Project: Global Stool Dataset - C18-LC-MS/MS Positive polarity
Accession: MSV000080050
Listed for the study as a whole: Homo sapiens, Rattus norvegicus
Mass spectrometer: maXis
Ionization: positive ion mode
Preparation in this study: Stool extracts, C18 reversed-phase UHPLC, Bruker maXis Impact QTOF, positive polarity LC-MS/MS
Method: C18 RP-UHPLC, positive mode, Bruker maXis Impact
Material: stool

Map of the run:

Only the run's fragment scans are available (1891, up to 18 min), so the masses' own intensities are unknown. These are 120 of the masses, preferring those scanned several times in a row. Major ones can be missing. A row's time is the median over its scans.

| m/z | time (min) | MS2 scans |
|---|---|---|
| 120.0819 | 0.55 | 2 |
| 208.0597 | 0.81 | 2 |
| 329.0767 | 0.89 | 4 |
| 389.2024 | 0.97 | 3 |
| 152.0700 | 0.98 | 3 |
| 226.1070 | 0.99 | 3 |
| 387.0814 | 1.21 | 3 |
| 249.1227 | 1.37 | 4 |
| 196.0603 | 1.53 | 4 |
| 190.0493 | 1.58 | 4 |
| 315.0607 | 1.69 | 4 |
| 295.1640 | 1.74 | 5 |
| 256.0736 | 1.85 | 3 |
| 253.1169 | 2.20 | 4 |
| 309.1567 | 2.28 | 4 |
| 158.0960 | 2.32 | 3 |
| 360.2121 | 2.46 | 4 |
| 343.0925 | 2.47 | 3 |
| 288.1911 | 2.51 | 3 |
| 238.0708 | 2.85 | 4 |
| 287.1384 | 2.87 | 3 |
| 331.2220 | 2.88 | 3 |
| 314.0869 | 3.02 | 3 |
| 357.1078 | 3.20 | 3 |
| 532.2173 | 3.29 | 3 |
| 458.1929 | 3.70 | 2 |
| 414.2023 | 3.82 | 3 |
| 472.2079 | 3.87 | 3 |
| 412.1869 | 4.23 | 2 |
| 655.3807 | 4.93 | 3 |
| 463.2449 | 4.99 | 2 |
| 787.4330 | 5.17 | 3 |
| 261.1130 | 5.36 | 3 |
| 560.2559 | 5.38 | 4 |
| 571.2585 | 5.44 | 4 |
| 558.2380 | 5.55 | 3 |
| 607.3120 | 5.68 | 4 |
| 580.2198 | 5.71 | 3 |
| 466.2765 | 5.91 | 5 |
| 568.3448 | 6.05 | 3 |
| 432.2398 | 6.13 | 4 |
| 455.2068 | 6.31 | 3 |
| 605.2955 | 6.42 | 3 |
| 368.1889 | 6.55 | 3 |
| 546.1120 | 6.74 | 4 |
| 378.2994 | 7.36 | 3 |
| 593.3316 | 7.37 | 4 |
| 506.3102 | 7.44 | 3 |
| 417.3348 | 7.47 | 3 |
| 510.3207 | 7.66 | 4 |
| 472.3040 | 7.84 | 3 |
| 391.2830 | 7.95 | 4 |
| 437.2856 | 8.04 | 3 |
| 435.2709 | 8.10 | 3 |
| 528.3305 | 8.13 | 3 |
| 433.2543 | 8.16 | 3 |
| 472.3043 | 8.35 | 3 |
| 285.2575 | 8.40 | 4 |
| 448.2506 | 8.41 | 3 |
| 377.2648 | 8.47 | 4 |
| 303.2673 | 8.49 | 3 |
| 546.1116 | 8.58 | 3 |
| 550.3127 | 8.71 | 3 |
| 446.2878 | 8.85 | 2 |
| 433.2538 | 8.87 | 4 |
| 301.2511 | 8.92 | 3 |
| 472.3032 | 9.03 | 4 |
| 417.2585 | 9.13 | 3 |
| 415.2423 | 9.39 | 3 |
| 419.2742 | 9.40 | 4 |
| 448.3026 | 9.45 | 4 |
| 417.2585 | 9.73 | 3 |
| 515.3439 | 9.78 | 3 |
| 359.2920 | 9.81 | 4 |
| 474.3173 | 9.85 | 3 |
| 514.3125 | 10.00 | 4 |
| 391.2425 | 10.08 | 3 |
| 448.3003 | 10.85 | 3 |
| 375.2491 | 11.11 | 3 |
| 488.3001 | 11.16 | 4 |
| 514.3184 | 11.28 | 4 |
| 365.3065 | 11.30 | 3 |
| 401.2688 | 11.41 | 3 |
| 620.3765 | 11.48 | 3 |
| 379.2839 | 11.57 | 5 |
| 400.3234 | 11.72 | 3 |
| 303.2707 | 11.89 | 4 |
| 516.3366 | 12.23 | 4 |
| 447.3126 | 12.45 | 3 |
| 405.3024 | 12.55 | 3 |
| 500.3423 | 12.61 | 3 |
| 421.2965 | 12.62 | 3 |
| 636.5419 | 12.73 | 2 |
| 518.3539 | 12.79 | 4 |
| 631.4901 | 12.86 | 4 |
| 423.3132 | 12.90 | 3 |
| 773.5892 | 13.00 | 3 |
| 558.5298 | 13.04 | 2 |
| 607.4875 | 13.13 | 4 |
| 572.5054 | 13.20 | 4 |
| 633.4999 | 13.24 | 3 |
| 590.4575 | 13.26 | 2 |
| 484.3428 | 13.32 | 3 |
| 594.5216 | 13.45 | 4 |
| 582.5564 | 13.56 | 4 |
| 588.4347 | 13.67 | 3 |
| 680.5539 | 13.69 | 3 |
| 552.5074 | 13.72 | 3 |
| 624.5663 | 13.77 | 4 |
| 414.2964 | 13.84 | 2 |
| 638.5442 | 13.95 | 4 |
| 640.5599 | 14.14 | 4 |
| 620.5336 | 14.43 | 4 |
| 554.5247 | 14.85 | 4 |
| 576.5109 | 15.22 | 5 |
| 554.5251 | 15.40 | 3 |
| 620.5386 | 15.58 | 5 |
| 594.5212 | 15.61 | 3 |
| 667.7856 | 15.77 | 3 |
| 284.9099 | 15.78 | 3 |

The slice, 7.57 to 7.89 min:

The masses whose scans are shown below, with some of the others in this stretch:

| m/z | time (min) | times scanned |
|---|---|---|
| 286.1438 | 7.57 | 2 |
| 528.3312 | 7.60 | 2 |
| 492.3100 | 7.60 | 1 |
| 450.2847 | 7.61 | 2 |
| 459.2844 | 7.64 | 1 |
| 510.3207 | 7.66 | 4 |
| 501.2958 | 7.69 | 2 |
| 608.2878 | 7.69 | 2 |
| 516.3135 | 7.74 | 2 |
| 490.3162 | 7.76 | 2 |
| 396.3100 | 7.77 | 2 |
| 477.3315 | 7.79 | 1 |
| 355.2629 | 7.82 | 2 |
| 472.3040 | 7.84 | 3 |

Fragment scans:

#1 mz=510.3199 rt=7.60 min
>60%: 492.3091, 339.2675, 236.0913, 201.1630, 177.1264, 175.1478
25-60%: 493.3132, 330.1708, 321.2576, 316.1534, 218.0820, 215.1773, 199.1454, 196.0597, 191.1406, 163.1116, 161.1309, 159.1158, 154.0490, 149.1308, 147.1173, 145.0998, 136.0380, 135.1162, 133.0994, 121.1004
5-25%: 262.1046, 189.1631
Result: Ion formula probably C31H44NO5+. A better scan would help confirm this. Confidence 0.69.
Annotated peaks:
  m/z 121.1004 C9H13+
  m/z 135.1162 C10H15+
  m/z 136.0380 C7H6NO2+
  m/z 145.0998 C11H13+
  m/z 149.1308 C11H17+
  m/z 154.0490 C7H8NO3+
  m/z 159.1158 C12H15+
  m/z 161.1309 C12H17+
  m/z 163.1116 C11H15O+
  m/z 175.1478 C13H19+
  m/z 177.1264 C12H17O+
  m/z 189.1631 C14H21+
  m/z 196.0597 C9H10NO4+
  m/z 201.1630 C15H21+
  m/z 215.1773 C16H23+
  m/z 236.0913 C12H14NO4+
  m/z 262.1046 C14H16NO4+
  m/z 316.1534 C18H22NO4+ (loss of C13H22O)
  m/z 321.2576 C24H33+ (loss of C7H11NO5)
  m/z 339.2675 C24H35O+ (loss of C7H9NO4)
  m/z 492.3091 C31H42NO4+ (loss of H2O)

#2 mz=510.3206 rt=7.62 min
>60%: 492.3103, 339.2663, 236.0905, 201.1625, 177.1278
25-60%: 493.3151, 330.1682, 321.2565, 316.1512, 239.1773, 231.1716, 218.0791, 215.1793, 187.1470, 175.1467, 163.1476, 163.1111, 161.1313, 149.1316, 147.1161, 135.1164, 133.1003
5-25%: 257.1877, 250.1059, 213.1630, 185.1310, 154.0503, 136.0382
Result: Ion formula probably C31H44NO5+. Confidence 0.70.
Annotated peaks:
  m/z 133.1003 C10H13+
  m/z 135.1164 C10H15+
  m/z 136.0382 C7H6NO2+
  m/z 147.1161 C11H15+
  m/z 149.1316 C11H17+
  m/z 161.1313 C12H17+
  m/z 163.1111 C11H15O+
  m/z 163.1476 C12H19+
  m/z 175.1467 C13H19+
  m/z 177.1278 C12H17O+
  m/z 185.1310 C14H17+
  m/z 187.1470 C14H19+
  m/z 201.1625 C15H21+
  m/z 213.1630 C16H21+
  m/z 215.1793 C16H23+
  m/z 218.0791 C12H12NO3+
  m/z 236.0905 C12H14NO4+
  m/z 239.1773 C18H23+
  m/z 250.1059 C13H16NO4+
  m/z 257.1877 C18H25O+
  m/z 316.1512 C18H22NO4+ (loss of C13H22O)
  m/z 321.2565 C24H33+ (loss of C7H11NO5)
  m/z 330.1682 C19H24NO4+ (loss of C12H20O)
  m/z 339.2663 C24H35O+ (loss of C7H9NO4)
  m/z 492.3103 C31H42NO4+ (loss of H2O)
  m/z 493.3151 C31H43NO4+•

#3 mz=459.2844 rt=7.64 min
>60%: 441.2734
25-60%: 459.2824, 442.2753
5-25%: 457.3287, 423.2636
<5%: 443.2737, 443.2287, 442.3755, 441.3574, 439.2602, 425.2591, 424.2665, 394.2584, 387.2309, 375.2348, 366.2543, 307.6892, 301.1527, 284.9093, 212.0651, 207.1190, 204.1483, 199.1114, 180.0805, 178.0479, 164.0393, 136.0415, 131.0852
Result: Ion formula probably C26H39N2O5+. Confidence 0.64.
Annotated peaks:
  m/z 301.1527 C17H21N2O3+ (loss of C9H18O2)
  m/z 423.2636 C26H35N2O3+ (loss of 2 H2O)
  m/z 441.2734 C26H37N2O4+ (loss of H2O)
  m/z 459.2824 precursor

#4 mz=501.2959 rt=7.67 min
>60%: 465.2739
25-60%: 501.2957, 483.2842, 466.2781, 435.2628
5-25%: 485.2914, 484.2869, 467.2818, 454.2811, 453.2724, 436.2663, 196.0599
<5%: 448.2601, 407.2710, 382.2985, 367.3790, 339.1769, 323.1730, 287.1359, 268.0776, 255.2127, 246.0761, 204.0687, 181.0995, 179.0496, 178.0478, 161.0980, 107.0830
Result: Mass differences fit H2O to 483.2842, 2 H2O to 465.2739.

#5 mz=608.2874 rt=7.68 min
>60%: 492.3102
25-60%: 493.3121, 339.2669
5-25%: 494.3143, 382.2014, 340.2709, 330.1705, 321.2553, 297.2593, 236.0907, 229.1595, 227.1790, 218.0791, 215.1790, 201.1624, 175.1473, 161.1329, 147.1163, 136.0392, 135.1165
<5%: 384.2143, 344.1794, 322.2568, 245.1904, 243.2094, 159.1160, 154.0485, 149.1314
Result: C31H46NO9S+; most likely C31H45NO9S as [M+H]+. No structure assigned. Confidence 0.93.
Annotated peaks:
  m/z 135.1165 C10H15+
  m/z 136.0392 C7H6NO2+
  m/z 147.1163 C11H15+
  m/z 149.1314 C11H17+
  m/z 154.0485 C7H8NO3+
  m/z 159.1160 C12H15+
  m/z 161.1329 C12H17+
  m/z 175.1473 C13H19+
  m/z 201.1624 C15H21+
  m/z 215.1790 C16H23+
  m/z 218.0791 C12H12NO3+
  m/z 227.1790 C17H23+
  m/z 229.1595 C13H25OS+
  m/z 236.0907 C12H14NO4+
  m/z 243.2094 C18H27+
  m/z 245.1904 C17H25O+
  m/z 297.2593 C19H37S+
  m/z 321.2553 C24H33+
  m/z 339.2669 C24H35O+
  m/z 384.2143 C23H30NO4+
  m/z 492.3102 C28H46NO4S+ (loss of C3O5)
Possible structures for C31H45NO9S [M+H]+ (probability):
  CC(CCC(=O)Nc1ccc(O)c(C(=O)O)c1)C1CCC2C3CCC4CC(OS(=O)(=O)O)CCC4(C)C3CC(O)C12C (in silico): 0.21
  other: 0.79

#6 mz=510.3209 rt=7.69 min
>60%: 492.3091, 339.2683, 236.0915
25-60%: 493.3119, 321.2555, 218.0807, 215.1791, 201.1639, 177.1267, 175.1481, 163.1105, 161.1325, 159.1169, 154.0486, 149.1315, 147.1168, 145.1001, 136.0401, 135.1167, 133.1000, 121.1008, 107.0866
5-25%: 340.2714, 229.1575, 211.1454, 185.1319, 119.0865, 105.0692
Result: Ion formula probably C31H44NO5+. Confidence 0.70.
Annotated peaks:
  m/z 105.0692 C8H9+
  m/z 121.1008 C9H13+
  m/z 133.1000 C10H13+
  m/z 135.1167 C10H15+
  m/z 145.1001 C11H13+
  m/z 147.1168 C11H15+
  m/z 149.1315 C11H17+
  m/z 154.0486 C7H8NO3+
  m/z 159.1169 C12H15+
  m/z 161.1325 C12H17+
  m/z 163.1105 C11H15O+
  m/z 175.1481 C13H19+
  m/z 177.1267 C12H17O+
  m/z 185.1319 C14H17+
  m/z 201.1639 C15H21+
  m/z 215.1791 C16H23+
  m/z 218.0807 C12H12NO3+
  m/z 229.1575 C16H21O+
  m/z 236.0915 C12H14NO4+
  m/z 321.2555 C24H33+ (loss of C7H11NO5)
  m/z 339.2683 C24H35O+ (loss of C7H9NO4)
  m/z 492.3091 C31H42NO4+ (loss of H2O)

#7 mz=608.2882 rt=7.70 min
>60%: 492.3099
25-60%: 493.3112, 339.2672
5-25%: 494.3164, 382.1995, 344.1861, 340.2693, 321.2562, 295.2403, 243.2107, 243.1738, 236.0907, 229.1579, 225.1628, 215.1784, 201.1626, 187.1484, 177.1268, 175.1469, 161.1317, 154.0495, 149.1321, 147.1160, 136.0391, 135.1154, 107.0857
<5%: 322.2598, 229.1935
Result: C31H46NO9S+; most likely C31H45NO9S as [M+H]+. No structure assigned. Confidence 0.93.
Annotated peaks:
  m/z 107.0857 C8H11+
  m/z 135.1154 C10H15+
  m/z 136.0391 C7H6NO2+
  m/z 147.1160 C11H15+
  m/z 149.1321 C11H17+
  m/z 154.0495 C7H8NO3+
  m/z 161.1317 C12H17+
  m/z 175.1469 C13H19+
  m/z 177.1268 C12H17O+
  m/z 187.1484 C14H19+
  m/z 201.1626 C15H21+
  m/z 215.1784 C16H23+
  m/z 225.1628 C17H21+
  m/z 229.1579 C16H21O+
  m/z 229.1935 C17H25+
  m/z 236.0907 C12H14NO4+
  m/z 243.1738 C17H23O+
  m/z 243.2107 C18H27+
  m/z 295.2403 C22H31+
  m/z 321.2562 C24H33+
  m/z 339.2672 C24H35O+
  m/z 382.1995 C23H28NO4+
  m/z 492.3099 C28H46NO4S+ (loss of C3O5)
Possible structures for C31H45NO9S [M+H]+ (probability):
  CC(CCC(=O)Nc1ccc(O)c(C(=O)O)c1)C1CCC2C3CCC4CC(OS(=O)(=O)O)CCC4(C)C3CC(O)C12C (in silico): 0.21
  other: 0.79

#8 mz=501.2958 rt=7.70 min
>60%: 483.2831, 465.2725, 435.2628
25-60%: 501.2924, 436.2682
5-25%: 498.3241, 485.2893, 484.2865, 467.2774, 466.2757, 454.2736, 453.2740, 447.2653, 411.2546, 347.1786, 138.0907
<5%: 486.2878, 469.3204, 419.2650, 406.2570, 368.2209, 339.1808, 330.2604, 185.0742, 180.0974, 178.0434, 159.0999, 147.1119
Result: Mass differences fit H2O to 483.2831, 2 H2O to 465.2725.

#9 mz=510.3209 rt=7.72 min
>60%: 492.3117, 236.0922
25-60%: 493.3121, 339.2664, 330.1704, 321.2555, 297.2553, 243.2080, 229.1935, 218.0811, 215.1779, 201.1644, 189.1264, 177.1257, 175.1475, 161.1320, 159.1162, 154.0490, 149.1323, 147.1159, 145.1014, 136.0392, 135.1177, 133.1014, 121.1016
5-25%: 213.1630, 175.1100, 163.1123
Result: Ion formula probably C31H44NO5+. Confidence 0.70.
Annotated peaks:
  m/z 121.1016 C9H13+
  m/z 133.1014 C10H13+
  m/z 136.0392 C7H6NO2+
  m/z 145.1014 C11H13+
  m/z 147.1159 C11H15+
  m/z 149.1323 C11H17+
  m/z 154.0490 C7H8NO3+
  m/z 159.1162 C12H15+
  m/z 161.1320 C12H17+
  m/z 175.1100 C12H15O+
  m/z 175.1475 C13H19+
  m/z 177.1257 C12H17O+
  m/z 189.1264 C13H17O+
  m/z 213.1630 C16H21+
  m/z 215.1779 C16H23+
  m/z 218.0811 C12H12NO3+
  m/z 229.1935 C17H25+
  m/z 236.0922 C12H14NO4+
  m/z 243.2080 C18H27+
  m/z 297.2553 C22H33+
  m/z 321.2555 C24H33+ (loss of C7H11NO5)
  m/z 330.1704 C19H24NO4+ (loss of C12H20O)
  m/z 339.2664 C24H35O+ (loss of C7H9NO4)
  m/z 492.3117 C31H42NO4+ (loss of H2O)
Possible structures for C31H45NO6 [M+H-H2O]+ (probability):
  CC(CCC(=O)Nc1ccc(O)c(C(=O)O)c1)C1CCC2C3CCC4CC(O)CCC4(C)C3CC(O)C12C (in silico): 0.20
  other: 0.80

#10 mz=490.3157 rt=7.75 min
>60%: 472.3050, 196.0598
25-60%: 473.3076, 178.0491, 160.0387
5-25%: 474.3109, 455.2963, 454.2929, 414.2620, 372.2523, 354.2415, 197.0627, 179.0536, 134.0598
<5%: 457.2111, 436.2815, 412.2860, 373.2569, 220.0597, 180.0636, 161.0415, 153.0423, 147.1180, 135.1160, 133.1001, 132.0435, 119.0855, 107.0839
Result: Ion formula probably C28H44NO6+. Another ion of the same compound would help confirm this. Confidence 0.72.
Annotated peaks:
  m/z 134.0598 C8H8NO+
  m/z 160.0387 C9H6NO2+
  m/z 178.0491 C9H8NO3+
  m/z 196.0598 C9H10NO4+
  m/z 354.2415 C23H32NO2+ (loss of C5H12O4)
  m/z 372.2523 C23H34NO3+ (loss of C5H10O3)
  m/z 414.2620 C25H36NO4+ (loss of C3H8O2)
  m/z 454.2929 C28H40NO4+ (loss of 2 H2O)
  m/z 472.3050 C28H42NO5+ (loss of H2O)

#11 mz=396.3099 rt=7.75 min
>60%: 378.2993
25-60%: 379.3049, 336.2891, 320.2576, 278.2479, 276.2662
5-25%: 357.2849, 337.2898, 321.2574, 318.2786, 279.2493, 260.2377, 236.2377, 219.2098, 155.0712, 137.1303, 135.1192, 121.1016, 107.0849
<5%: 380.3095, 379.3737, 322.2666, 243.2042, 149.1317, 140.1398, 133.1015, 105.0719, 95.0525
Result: Composition C23H42NO4+; not identified further. Confidence 0.99.
Annotated peaks:
  m/z 107.0849 C8H11+
  m/z 121.1016 C9H13+
  m/z 133.1015 C10H13+
  m/z 149.1317 C11H17+
  m/z 219.2098 C16H27+ (loss of C7H15NO4)
  m/z 236.2377 C16H30N+ (loss of C7H12O4)
  m/z 260.2377 C18H30N+ (loss of C5H12O4)
  m/z 276.2662 C19H34N+ (loss of C4H8O4)
  m/z 278.2479 C18H32NO+ (loss of C5H10O3)
  m/z 318.2786 C21H36NO+ (loss of C2H6O3)
  m/z 320.2576 C20H34NO2+ (loss of C3H8O2)
  m/z 336.2891 C21H38NO2+ (loss of C2H4O2)
  m/z 378.2993 C23H40NO3+ (loss of H2O)

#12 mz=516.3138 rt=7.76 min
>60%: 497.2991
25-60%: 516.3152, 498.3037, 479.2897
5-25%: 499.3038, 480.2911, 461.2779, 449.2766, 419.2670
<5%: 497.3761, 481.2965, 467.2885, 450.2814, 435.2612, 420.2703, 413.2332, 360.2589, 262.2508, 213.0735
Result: Ranked ion formulas (unconfirmed): C26H46NO9+, score 0.80. The first would be C26H45NO9 as [M+H]+.

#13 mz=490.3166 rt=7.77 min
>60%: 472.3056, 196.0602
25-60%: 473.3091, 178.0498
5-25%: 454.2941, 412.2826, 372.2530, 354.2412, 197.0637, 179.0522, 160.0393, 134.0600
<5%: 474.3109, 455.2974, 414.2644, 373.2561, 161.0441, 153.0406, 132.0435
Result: Mass differences fit H2O to 472.3056. Ranked ion formulas (unconfirmed): C28H44NO6+, score 0.90. Assuming C28H44NO6+: assigned product ions: 472.3056 C28H42NO5+, 454.2941 C28H40NO4+, 412.2826 C26H38NO3+, 372.2530 C23H34NO3+, 354.2412 C23H32NO2+, 196.0602 C9H10NO4+, 178.0498 C9H8NO3+, 160.0393 C9H6NO2+, 134.0600 C8H8NO+, 132.0435 C8H6NO+.

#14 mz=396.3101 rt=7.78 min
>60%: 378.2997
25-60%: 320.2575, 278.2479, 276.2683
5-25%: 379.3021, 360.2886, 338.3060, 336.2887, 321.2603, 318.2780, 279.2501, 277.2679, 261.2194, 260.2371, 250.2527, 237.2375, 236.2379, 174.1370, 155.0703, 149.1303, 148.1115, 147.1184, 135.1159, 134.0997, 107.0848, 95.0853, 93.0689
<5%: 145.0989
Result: Composition C23H42NO4+; not identified further. Confidence 0.99.
Annotated peaks:
  m/z 93.0689 C7H9+
  m/z 95.0853 C7H11+
  m/z 107.0848 C8H11+
  m/z 135.1159 C10H15+
  m/z 148.1115 C10H14N+
  m/z 155.0703 C8H11O3+
  m/z 250.2527 C17H32N+ (loss of C6H10O4)
  m/z 260.2371 C18H30N+ (loss of C5H12O4)
  m/z 261.2194 C18H29O+ (loss of C5H13NO3)
  m/z 276.2683 C19H34N+ (loss of C4H8O4)
  m/z 278.2479 C18H32NO+ (loss of C5H10O3)
  m/z 318.2780 C21H36NO+ (loss of C2H6O3)
  m/z 320.2575 C20H34NO2+ (loss of C3H8O2)
  m/z 336.2887 C21H38NO2+ (loss of C2H4O2)
  m/z 338.3060 C21H40NO2+ (loss of C2H2O2)
  m/z 360.2886 C23H38NO2+ (loss of 2 H2O)
  m/z 378.2997 C23H40NO3+ (loss of H2O)

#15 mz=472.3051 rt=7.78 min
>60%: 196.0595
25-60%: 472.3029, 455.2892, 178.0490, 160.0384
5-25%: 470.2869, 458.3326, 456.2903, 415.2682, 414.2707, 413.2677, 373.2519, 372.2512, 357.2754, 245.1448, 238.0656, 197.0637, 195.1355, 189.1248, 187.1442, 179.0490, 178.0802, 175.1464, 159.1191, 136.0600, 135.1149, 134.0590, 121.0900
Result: Ion formula probably C28H42NO5+. Confidence 0.83.
Annotated peaks:
  m/z 134.0590 C8H8NO+
  m/z 136.0600 C4H10NO4+
  m/z 160.0384 C9H6NO2+
  m/z 175.1464 C13H19+
  m/z 178.0490 C9H8NO3+
  m/z 179.0490 C13H7O+
  m/z 196.0595 C9H10NO4+
  m/z 357.2754 C24H37O2+ (loss of C4H5NO3)
  m/z 372.2512 C23H34NO3+ (loss of C5H8O2)
  m/z 373.2519 C27H33O+
  m/z 413.2677 C26H37O4+ (loss of C2H5NO)
  m/z 472.3029 precursor

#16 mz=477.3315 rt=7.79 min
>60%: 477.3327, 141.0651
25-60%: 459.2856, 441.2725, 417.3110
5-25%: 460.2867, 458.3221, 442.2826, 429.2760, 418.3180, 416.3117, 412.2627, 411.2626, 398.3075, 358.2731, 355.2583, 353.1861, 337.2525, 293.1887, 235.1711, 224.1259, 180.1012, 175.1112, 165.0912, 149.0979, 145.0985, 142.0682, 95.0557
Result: Ion formula probably C27H45N2O5+. A better scan would help confirm this. Confidence 0.78.
Annotated peaks:
  m/z 141.0651 C6H9N2O2+
  m/z 165.0912 C10H13O2+
  m/z 175.1112 C12H15O+
  m/z 180.1012 C10H14NO2+
  m/z 224.1259 C12H18NO3+
  m/z 337.2525 C24H33O+
  m/z 355.2583 C19H35N2O4+ (loss of C8H10O)
  m/z 358.2731 C23H36NO2+ (loss of C4H9NO3)
  m/z 411.2626 C25H35N2O3+
  m/z 416.3117 C26H42NO3+ (loss of CH3NO2)
  m/z 417.3110 C25H41N2O3+ (loss of C2H4O2)
  m/z 477.3327 precursor

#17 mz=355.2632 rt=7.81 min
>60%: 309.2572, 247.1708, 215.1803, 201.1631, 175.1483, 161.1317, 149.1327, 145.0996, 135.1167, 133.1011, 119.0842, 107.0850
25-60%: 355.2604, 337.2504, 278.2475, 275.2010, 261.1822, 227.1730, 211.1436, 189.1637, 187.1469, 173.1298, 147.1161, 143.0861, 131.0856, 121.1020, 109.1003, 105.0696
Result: Composition C24H35O2+; not identified further. Confidence 1.00. Likely class: Steroids and steroid derivatives. May be an in-source fragment.
Annotated peaks:
  m/z 105.0696 C8H9+
  m/z 107.0850 C8H11+
  m/z 109.1003 C8H13+
  m/z 119.0842 C9H11+
  m/z 131.0856 C10H11+
  m/z 133.1011 C10H13+
  m/z 135.1167 C10H15+
  m/z 145.0996 C11H13+
  m/z 147.1161 C11H15+
  m/z 149.1327 C11H17+
  m/z 161.1317 C12H17+ (loss of C12H18O2)
  m/z 175.1483 C13H19+ (loss of C11H16O2)
  m/z 187.1469 C14H19+ (loss of C10H16O2)
  m/z 189.1637 C14H21+ (loss of C10H14O2)
  m/z 201.1631 C15H21+ (loss of C9H14O2)
  m/z 261.1822 C17H25O2+ (loss of C7H10)
  m/z 275.2010 C18H27O2+ (loss of C6H8)
  m/z 309.2572 C23H33+ (loss of CH2O2)
  m/z 337.2504 C24H33O+ (loss of H2O)
  m/z 355.2604 precursor

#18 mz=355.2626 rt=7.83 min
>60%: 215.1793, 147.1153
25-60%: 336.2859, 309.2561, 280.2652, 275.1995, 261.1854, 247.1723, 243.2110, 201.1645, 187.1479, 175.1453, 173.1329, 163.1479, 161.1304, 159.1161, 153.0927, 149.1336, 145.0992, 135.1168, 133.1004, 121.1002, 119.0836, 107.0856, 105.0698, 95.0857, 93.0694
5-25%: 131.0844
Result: Composition C24H35O2+; not identified further. Confidence 1.00. Likely class: Steroids and steroid derivatives. May be an in-source fragment.
Annotated peaks:
  m/z 93.0694 C7H9+
  m/z 95.0857 C7H11+
  m/z 105.0698 C8H9+
  m/z 107.0856 C8H11+
  m/z 121.1002 C9H13+
  m/z 131.0844 C10H11+
  m/z 133.1004 C10H13+
  m/z 135.1168 C10H15+
  m/z 147.1153 C11H15+
  m/z 159.1161 C12H15+ (loss of C12H20O2)
  m/z 163.1479 C12H19+ (loss of C12H16O2)
  m/z 187.1479 C14H19+ (loss of C10H16O2)
  m/z 215.1793 C16H23+ (loss of C8H12O2)
  m/z 243.2110 C18H27+ (loss of C6H8O2)
  m/z 261.1854 C17H25O2+ (loss of C7H10)
  m/z 275.1995 C18H27O2+ (loss of C6H8)
  m/z 309.2561 C23H33+ (loss of CH2O2)

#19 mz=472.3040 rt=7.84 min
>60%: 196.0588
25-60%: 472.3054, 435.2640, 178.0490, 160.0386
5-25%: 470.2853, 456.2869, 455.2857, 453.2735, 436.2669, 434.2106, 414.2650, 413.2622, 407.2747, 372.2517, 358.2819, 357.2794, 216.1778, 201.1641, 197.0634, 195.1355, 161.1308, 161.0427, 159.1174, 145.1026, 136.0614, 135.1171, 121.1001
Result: Ion formula probably C28H42NO5+. Confidence 0.83.
Annotated peaks:
  m/z 121.1001 C9H13+
  m/z 135.1171 C10H15+
  m/z 160.0386 C9H6NO2+
  m/z 161.1308 C12H17+
  m/z 178.0490 C9H8NO3+
  m/z 196.0588 C9H10NO4+
  m/z 201.1641 C15H21+
  m/z 357.2794 C24H37O2+ (loss of C4H5NO3)
  m/z 372.2517 C23H34NO3+ (loss of C5H8O2)
  m/z 407.2747 C24H39O5+ (loss of C4H3N)
  m/z 472.3054 precursor
Possible structures (probability):
  Chisocheton compound F, CC(=O)OC1CC2C(C)(C)C(=O)C=CC2(C)C2CCC3(C)C(=CCC3C3COC(=O)C3)C12C as [M+NH4]+: 0.13
  CC(=O)OC1C2C(C)(C)C(=O)CCC2(C)C2CCC3(C)C(=CCC3c3ccoc3)C2(C)C1O as [M+NH4]+: 0.09
  CCCCCCCCCCC(C)OC(=O)C1=C(C)NC(C)=C(C(=O)O)C1c1ccccc1OC as [M+H]+: 0.03
  other: 0.75

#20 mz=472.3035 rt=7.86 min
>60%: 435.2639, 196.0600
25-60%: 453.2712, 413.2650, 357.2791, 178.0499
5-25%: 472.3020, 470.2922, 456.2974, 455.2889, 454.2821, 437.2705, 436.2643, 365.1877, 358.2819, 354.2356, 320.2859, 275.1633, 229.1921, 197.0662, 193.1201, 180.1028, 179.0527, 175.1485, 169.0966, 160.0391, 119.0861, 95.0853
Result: Ion formula probably C28H42NO5+. Confidence 0.76.
Annotated peaks:
  m/z 95.0853 C7H11+
  m/z 119.0861 C9H11+
  m/z 160.0391 C9H6NO2+
  m/z 178.0499 C9H8NO3+
  m/z 193.1201 C12H17O2+
  m/z 196.0600 C9H10NO4+
  m/z 275.1633 C17H23O3+ (loss of C11H19NO2)
  m/z 357.2791 C24H37O2+ (loss of C4H5NO3)
  m/z 413.2650 C26H37O4+ (loss of C2H5NO)
  m/z 472.3020 precursor

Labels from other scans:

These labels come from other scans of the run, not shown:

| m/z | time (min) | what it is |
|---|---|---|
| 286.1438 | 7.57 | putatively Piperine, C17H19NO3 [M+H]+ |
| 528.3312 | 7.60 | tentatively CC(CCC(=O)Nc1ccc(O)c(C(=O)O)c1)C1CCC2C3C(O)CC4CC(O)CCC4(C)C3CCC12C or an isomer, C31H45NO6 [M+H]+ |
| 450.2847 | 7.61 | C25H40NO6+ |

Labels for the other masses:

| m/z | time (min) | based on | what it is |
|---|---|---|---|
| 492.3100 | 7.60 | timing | probably [M+H-2H2O]+ of the molecule that gives 528.3312 (C31H45NO6) |
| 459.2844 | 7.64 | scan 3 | tentatively C26H39N2O5+ |
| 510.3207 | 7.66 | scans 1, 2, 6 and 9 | tentatively C31H44NO5+ |
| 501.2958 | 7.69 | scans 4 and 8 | unlabelled |
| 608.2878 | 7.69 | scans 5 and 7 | probably C31H45NO9S [M+H]+ |
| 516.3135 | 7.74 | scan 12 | unlabelled |
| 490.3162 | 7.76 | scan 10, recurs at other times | tentatively C28H44NO6+ (perhaps background, or a peak's tail) |
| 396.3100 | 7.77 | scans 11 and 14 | C23H42NO4+ |
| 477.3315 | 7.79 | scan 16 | tentatively C27H45N2O5+ |
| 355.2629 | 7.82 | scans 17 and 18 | C24H35O2+ |
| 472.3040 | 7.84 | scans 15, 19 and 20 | tentatively C28H42NO5+ |

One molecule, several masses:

- At 7.60 min, 2 masses probably come from one molecule, tentatively CC(CCC(=O)Nc1ccc(O)c(C(=O)O)c1)C1CCC2C3C(O)CC4CC(O)CCC4(C)C3CCC12C or an isomer (C31H45NO6): 528.3312 [M+H]+ and 492.3100 [M+H-2H2O]+.